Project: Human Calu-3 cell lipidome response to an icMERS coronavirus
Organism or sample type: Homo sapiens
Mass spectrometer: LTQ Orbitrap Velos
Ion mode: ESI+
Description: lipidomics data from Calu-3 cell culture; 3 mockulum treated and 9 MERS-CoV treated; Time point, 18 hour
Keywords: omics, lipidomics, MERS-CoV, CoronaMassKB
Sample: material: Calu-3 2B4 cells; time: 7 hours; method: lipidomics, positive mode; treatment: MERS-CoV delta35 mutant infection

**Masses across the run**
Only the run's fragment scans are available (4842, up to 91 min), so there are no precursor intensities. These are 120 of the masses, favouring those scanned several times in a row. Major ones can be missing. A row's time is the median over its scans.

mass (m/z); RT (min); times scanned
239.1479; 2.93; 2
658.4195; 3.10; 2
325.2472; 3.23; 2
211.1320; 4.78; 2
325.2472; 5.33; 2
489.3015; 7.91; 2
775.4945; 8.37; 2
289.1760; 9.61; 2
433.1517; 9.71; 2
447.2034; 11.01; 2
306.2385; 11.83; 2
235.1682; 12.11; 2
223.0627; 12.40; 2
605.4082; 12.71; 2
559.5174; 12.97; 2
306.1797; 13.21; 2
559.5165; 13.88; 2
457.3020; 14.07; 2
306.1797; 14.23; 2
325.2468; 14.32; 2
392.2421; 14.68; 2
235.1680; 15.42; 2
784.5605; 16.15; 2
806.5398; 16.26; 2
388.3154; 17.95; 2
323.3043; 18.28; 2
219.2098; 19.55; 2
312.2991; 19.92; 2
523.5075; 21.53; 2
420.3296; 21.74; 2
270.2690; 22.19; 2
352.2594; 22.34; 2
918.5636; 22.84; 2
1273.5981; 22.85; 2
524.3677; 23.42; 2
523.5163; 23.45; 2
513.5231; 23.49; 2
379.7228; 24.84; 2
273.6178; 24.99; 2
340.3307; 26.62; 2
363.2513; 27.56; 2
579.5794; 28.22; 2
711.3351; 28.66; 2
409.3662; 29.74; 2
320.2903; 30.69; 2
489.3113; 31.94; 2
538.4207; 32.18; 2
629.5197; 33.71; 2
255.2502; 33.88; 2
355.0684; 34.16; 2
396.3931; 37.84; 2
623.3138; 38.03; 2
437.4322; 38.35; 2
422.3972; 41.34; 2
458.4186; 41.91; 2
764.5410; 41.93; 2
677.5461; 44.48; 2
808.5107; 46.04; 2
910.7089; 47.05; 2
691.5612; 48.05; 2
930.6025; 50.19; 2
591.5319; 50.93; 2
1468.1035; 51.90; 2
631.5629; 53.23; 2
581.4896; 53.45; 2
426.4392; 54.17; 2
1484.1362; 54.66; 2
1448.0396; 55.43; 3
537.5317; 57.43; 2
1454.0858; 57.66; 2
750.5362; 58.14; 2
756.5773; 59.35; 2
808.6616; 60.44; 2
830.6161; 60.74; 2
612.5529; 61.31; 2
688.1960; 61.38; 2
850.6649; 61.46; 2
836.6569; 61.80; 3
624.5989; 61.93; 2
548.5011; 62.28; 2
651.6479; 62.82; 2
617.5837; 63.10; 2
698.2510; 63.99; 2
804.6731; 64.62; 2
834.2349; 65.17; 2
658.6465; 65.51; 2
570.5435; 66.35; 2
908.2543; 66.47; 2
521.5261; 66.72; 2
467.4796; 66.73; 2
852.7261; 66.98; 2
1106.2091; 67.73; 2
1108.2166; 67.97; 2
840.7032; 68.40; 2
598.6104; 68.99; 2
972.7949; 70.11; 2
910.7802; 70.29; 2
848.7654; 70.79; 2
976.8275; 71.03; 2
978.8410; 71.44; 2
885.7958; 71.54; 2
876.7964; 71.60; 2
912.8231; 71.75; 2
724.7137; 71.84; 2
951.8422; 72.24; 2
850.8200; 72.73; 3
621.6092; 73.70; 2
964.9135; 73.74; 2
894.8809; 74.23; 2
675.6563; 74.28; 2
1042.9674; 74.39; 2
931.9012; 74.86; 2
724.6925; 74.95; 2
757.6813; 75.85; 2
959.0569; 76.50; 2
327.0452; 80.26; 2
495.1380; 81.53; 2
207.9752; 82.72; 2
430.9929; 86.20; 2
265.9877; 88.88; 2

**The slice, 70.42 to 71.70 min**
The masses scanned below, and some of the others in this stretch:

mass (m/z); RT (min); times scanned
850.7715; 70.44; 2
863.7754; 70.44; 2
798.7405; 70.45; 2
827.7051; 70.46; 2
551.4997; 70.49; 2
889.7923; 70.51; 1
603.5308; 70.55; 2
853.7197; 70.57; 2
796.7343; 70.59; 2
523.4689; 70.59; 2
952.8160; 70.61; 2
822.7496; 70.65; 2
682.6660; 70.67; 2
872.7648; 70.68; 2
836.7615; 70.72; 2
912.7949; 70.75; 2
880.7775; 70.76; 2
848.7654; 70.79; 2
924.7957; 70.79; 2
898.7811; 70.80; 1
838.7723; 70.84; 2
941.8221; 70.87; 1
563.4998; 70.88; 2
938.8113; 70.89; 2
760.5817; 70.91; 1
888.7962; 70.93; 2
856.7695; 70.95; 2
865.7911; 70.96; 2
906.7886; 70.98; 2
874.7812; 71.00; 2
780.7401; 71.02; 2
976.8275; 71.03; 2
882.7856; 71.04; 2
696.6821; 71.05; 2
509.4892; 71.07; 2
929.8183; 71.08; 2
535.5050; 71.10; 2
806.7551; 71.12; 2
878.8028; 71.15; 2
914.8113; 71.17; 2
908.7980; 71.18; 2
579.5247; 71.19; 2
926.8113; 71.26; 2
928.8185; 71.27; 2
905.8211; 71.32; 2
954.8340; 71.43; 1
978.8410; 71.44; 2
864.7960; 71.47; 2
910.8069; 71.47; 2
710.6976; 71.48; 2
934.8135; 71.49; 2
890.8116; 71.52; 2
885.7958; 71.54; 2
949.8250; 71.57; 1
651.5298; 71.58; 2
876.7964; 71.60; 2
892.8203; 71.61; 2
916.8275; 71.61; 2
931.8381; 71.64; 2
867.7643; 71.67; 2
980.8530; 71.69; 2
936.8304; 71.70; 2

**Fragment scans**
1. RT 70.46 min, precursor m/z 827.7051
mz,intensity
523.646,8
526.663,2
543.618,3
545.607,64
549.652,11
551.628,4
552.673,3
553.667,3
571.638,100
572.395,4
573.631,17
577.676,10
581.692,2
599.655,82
Composition C51H96NaO6+; not identified further. A better scan would help confirm this.

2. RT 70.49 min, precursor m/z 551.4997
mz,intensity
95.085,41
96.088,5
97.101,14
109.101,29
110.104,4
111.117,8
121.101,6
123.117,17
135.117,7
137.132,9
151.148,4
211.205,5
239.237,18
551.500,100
Best ion formula, uncertain: C35H67O4+. Estimated probability 0.88. Likely class: Glycerolipids. A better scan would help confirm this.
Peak formulas, by exact mass: 95.085 = C7H11+ | 97.101 = C7H13+ | 109.101 = C8H13+ | 111.117 = C8H15+ | 121.101 = C9H13+ | 123.117 = C9H15+ | 135.117 = C10H15+ | 137.132 = C10H17+ | 151.148 = C11H19+ | 211.205 = C14H27O+ | 239.237 = C16H31O+ | 551.500 = C35H67O4+ (precursor)

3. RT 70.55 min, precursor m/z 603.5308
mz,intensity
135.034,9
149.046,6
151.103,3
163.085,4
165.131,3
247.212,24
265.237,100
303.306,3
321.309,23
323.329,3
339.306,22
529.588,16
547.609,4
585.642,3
Best ion formula, uncertain: C39H71O4+. Some main peaks are unassigned, so the spectrum may be mixed.

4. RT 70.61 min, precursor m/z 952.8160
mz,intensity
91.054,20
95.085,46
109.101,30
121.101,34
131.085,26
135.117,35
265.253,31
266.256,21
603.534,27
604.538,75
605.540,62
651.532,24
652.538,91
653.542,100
Composition C61H108NO6+; not identified further. Estimated probability 0.94. Likely class: Glycerolipids. The selected precursor is its M+2 isotope peak.

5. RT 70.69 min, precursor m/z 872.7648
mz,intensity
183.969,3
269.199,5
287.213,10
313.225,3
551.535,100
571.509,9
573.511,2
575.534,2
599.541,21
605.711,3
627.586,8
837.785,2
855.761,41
Best ion formula, uncertain: C55H102NO6+.

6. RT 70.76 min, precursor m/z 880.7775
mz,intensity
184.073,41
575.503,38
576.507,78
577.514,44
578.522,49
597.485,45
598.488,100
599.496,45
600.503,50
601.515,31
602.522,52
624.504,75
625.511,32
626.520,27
Formula: undetermined. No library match.

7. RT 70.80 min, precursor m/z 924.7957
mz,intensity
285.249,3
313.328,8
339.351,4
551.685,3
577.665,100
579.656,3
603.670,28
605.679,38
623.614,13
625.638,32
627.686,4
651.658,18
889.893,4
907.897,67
Best ion formula, uncertain: C59H106NO6+. Estimated probability 0.77.
Peak formulas, by exact mass: 577.665 = C41H85+ | 623.614 = C44H79O+

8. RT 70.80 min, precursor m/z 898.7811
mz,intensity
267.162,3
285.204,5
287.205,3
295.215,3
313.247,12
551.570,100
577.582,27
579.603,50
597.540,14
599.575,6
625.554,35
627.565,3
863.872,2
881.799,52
Best ion formula, uncertain: C57H104NO6+. Some main peaks are unassigned, so the spectrum may be mixed.

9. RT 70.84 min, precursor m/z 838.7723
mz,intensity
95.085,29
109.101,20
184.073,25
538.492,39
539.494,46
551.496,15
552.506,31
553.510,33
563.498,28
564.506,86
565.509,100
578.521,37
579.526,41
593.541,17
Best ion formula, uncertain: C52H102NO6+. The selected precursor is its M+2 isotope peak.

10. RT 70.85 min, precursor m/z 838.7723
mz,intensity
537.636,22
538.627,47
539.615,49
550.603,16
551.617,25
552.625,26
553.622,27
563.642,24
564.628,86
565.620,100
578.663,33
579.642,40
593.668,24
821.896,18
Best ion formula, uncertain: C52H102NO6+. The selected precursor is its M+2 isotope peak.

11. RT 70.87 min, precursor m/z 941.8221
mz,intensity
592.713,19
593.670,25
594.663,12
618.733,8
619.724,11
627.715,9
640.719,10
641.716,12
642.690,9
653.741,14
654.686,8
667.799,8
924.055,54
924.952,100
Best ion formula, uncertain: C59H109N2O6+. Another ion of the same compound would help confirm this.

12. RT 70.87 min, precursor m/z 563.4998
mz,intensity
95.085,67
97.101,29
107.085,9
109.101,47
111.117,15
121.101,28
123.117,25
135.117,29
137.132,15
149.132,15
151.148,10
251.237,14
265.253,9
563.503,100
Best ion formula, uncertain: C36H67O4+.
Peak formulas, by exact mass: 95.085 = C7H11+ | 97.101 = C7H13+ | 107.085 = C8H11+ | 109.101 = C8H13+ | 111.117 = C8H15+ | 121.101 = C9H13+ | 123.117 = C9H15+ | 135.117 = C10H15+ | 137.132 = C10H17+ | 149.132 = C11H17+ | 151.148 = C11H19+ | 251.237 = C17H31O+ | 265.253 = C18H33O+ | 563.503 = C36H67O4+ (precursor)

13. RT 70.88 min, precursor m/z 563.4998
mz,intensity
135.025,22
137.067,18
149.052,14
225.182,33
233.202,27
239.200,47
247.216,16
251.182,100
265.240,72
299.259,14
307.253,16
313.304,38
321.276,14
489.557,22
Composition C36H67O4+; not identified further. A better scan would help confirm this.

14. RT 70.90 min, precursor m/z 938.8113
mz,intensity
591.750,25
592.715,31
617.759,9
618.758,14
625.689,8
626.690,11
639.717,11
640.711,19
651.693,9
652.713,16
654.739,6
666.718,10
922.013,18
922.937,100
Best ion formula, uncertain: C60H108NO6+.

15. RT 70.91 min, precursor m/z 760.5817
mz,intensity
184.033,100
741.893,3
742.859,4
Composition C42H83NO8P+; not identified further. A better scan would help confirm this.

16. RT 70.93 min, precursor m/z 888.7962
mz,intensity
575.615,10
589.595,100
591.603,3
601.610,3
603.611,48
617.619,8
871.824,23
Composition C56H106NO6+; not identified further. A better scan would help confirm this.

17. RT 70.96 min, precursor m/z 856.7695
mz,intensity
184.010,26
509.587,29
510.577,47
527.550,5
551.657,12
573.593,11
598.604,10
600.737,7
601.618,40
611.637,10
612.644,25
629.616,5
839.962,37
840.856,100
Best ion formula, uncertain: C55H102NO5+. A better scan would help confirm this.

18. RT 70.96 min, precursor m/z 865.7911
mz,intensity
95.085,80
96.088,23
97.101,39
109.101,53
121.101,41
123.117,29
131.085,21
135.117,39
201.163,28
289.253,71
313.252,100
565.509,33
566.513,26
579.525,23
Best ion formula, uncertain: C53H105N2O6+. Another ion of the same compound would help confirm this. Estimated probability 0.59.
Peak formulas, by exact mass: 95.085 = C7H11+ | 97.101 = C7H13+ | 109.101 = C8H13+ | 121.101 = C9H13+ | 123.117 = C9H15+ | 131.085 = C10H11+ | 135.117 = C10H15+ | 201.163 = C15H21+ | 289.253 = C20H33O+ | 313.252 = C22H33O+ | 566.513 = C35H68NO4+

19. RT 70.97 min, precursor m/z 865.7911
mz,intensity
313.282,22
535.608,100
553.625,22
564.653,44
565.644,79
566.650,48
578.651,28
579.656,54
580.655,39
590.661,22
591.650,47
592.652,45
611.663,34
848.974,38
Composition C53H105N2O6+; not identified further. Another ion of the same compound would help confirm this.

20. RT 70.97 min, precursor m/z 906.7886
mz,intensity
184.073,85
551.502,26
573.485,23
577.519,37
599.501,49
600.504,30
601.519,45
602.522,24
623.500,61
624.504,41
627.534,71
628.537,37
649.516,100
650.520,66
Formula: undetermined. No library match.

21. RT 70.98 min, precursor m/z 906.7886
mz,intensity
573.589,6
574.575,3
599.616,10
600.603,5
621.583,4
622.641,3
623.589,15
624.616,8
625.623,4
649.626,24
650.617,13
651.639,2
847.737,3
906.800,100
Best ion formula, uncertain: C59H104NO5+. Another ion of the same compound would help confirm this.

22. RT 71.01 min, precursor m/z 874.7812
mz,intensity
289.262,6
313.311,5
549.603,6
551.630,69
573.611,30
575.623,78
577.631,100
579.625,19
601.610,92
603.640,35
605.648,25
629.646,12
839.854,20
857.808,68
Best ion formula, uncertain: C55H104NO6+.

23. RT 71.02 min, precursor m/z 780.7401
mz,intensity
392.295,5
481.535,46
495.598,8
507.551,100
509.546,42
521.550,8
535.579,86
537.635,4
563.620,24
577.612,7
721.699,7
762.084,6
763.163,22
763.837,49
Best ion formula, uncertain: C49H98NO5+.
Peak formulas, by exact mass: 481.535 = C33H69O+ | 507.551 = C35H71O+ | 535.579 = C37H75O+

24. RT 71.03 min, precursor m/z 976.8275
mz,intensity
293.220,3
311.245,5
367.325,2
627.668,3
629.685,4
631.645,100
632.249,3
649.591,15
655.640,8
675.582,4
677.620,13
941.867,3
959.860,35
Composition C63H110NO6+; not identified further. A better scan would help confirm this.

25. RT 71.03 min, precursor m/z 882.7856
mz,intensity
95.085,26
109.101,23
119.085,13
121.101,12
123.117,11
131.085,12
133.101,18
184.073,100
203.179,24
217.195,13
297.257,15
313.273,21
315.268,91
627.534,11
Fragments with one fitting formula: 133.101 C10H13+, 131.085 C10H11+, 123.117 C9H15+, 121.101 C9H13+, 119.085 C9H11+, 109.101 C8H13+, 95.085 C7H11+. Formula: undetermined. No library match.

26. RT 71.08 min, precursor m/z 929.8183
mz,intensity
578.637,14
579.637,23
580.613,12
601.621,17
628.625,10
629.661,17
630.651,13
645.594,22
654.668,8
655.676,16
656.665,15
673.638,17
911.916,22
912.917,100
Best ion formula, uncertain: C58H109N2O6+. Another ion of the same compound would help confirm this.

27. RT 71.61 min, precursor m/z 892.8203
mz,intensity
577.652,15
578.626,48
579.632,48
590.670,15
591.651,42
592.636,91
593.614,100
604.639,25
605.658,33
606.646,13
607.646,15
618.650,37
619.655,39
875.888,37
Best ion formula, uncertain: C56H108NO6+. The selected precursor is its M+2 isotope peak.

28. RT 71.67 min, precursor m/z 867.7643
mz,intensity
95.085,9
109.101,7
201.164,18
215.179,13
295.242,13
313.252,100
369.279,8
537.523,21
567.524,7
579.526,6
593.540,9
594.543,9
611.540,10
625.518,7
Fragments with one fitting formula: 109.101 C8H13+, 95.085 C7H11+. Formula: undetermined. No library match.

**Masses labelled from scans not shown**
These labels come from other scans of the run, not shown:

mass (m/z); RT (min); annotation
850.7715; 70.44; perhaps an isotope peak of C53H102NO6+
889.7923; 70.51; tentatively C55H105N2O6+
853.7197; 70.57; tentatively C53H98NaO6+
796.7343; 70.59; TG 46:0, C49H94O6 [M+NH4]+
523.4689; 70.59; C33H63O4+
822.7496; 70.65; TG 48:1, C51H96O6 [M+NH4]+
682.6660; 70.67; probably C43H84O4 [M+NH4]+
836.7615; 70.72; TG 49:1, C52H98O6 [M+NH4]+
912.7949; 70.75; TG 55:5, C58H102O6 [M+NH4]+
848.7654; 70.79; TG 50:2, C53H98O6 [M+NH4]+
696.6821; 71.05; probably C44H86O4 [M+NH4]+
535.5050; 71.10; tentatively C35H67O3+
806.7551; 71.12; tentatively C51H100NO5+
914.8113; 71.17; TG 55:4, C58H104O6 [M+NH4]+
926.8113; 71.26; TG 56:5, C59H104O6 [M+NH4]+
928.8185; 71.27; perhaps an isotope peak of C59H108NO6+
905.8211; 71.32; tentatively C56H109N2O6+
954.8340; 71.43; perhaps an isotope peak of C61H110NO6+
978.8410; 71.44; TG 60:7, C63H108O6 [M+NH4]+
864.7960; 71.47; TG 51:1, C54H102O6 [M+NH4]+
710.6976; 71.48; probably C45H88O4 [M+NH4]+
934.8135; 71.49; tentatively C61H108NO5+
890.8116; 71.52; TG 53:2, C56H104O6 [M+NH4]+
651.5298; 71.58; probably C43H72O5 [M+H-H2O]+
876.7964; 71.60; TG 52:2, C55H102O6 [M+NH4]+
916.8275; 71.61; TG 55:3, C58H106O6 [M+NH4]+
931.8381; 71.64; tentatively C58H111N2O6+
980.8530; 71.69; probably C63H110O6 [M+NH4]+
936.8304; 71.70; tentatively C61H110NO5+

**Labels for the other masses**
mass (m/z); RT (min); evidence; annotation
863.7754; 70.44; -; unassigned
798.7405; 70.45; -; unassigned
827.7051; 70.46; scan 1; probably C51H96NaO6+
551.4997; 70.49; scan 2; tentatively C35H67O4+
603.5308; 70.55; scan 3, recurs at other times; tentatively C39H71O4+ (the spectrum may be mixed) (perhaps background, or a peak's tail)
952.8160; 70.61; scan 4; perhaps an isotope peak of C61H108NO6+
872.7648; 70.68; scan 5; tentatively C55H102NO6+
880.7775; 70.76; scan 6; unassigned
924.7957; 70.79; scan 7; tentatively C59H106NO6+
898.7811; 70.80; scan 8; tentatively C57H104NO6+ (the spectrum may be mixed)
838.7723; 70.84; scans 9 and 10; perhaps an isotope peak of C52H102NO6+
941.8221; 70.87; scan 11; tentatively C59H109N2O6+
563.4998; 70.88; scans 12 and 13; tentatively C36H67O4+
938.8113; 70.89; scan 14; tentatively C60H108NO6+
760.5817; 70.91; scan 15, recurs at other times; probably C42H83NO8P+ (perhaps background, or a peak's tail)
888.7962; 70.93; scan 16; probably C56H106NO6+
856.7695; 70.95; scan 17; tentatively C55H102NO5+
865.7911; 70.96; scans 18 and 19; tentatively C53H105N2O6+
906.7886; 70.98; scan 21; tentatively C59H104NO5+
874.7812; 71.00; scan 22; tentatively C55H104NO6+
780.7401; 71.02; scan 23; tentatively C49H98NO5+
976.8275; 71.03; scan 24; probably C63H110NO6+
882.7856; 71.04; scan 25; unassigned
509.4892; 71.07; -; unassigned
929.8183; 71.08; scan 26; tentatively C58H109N2O6+
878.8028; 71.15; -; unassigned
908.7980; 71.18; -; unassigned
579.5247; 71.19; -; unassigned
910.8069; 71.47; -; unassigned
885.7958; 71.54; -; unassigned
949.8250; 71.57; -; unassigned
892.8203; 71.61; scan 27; perhaps an isotope peak of C56H108NO6+
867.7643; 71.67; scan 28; unassigned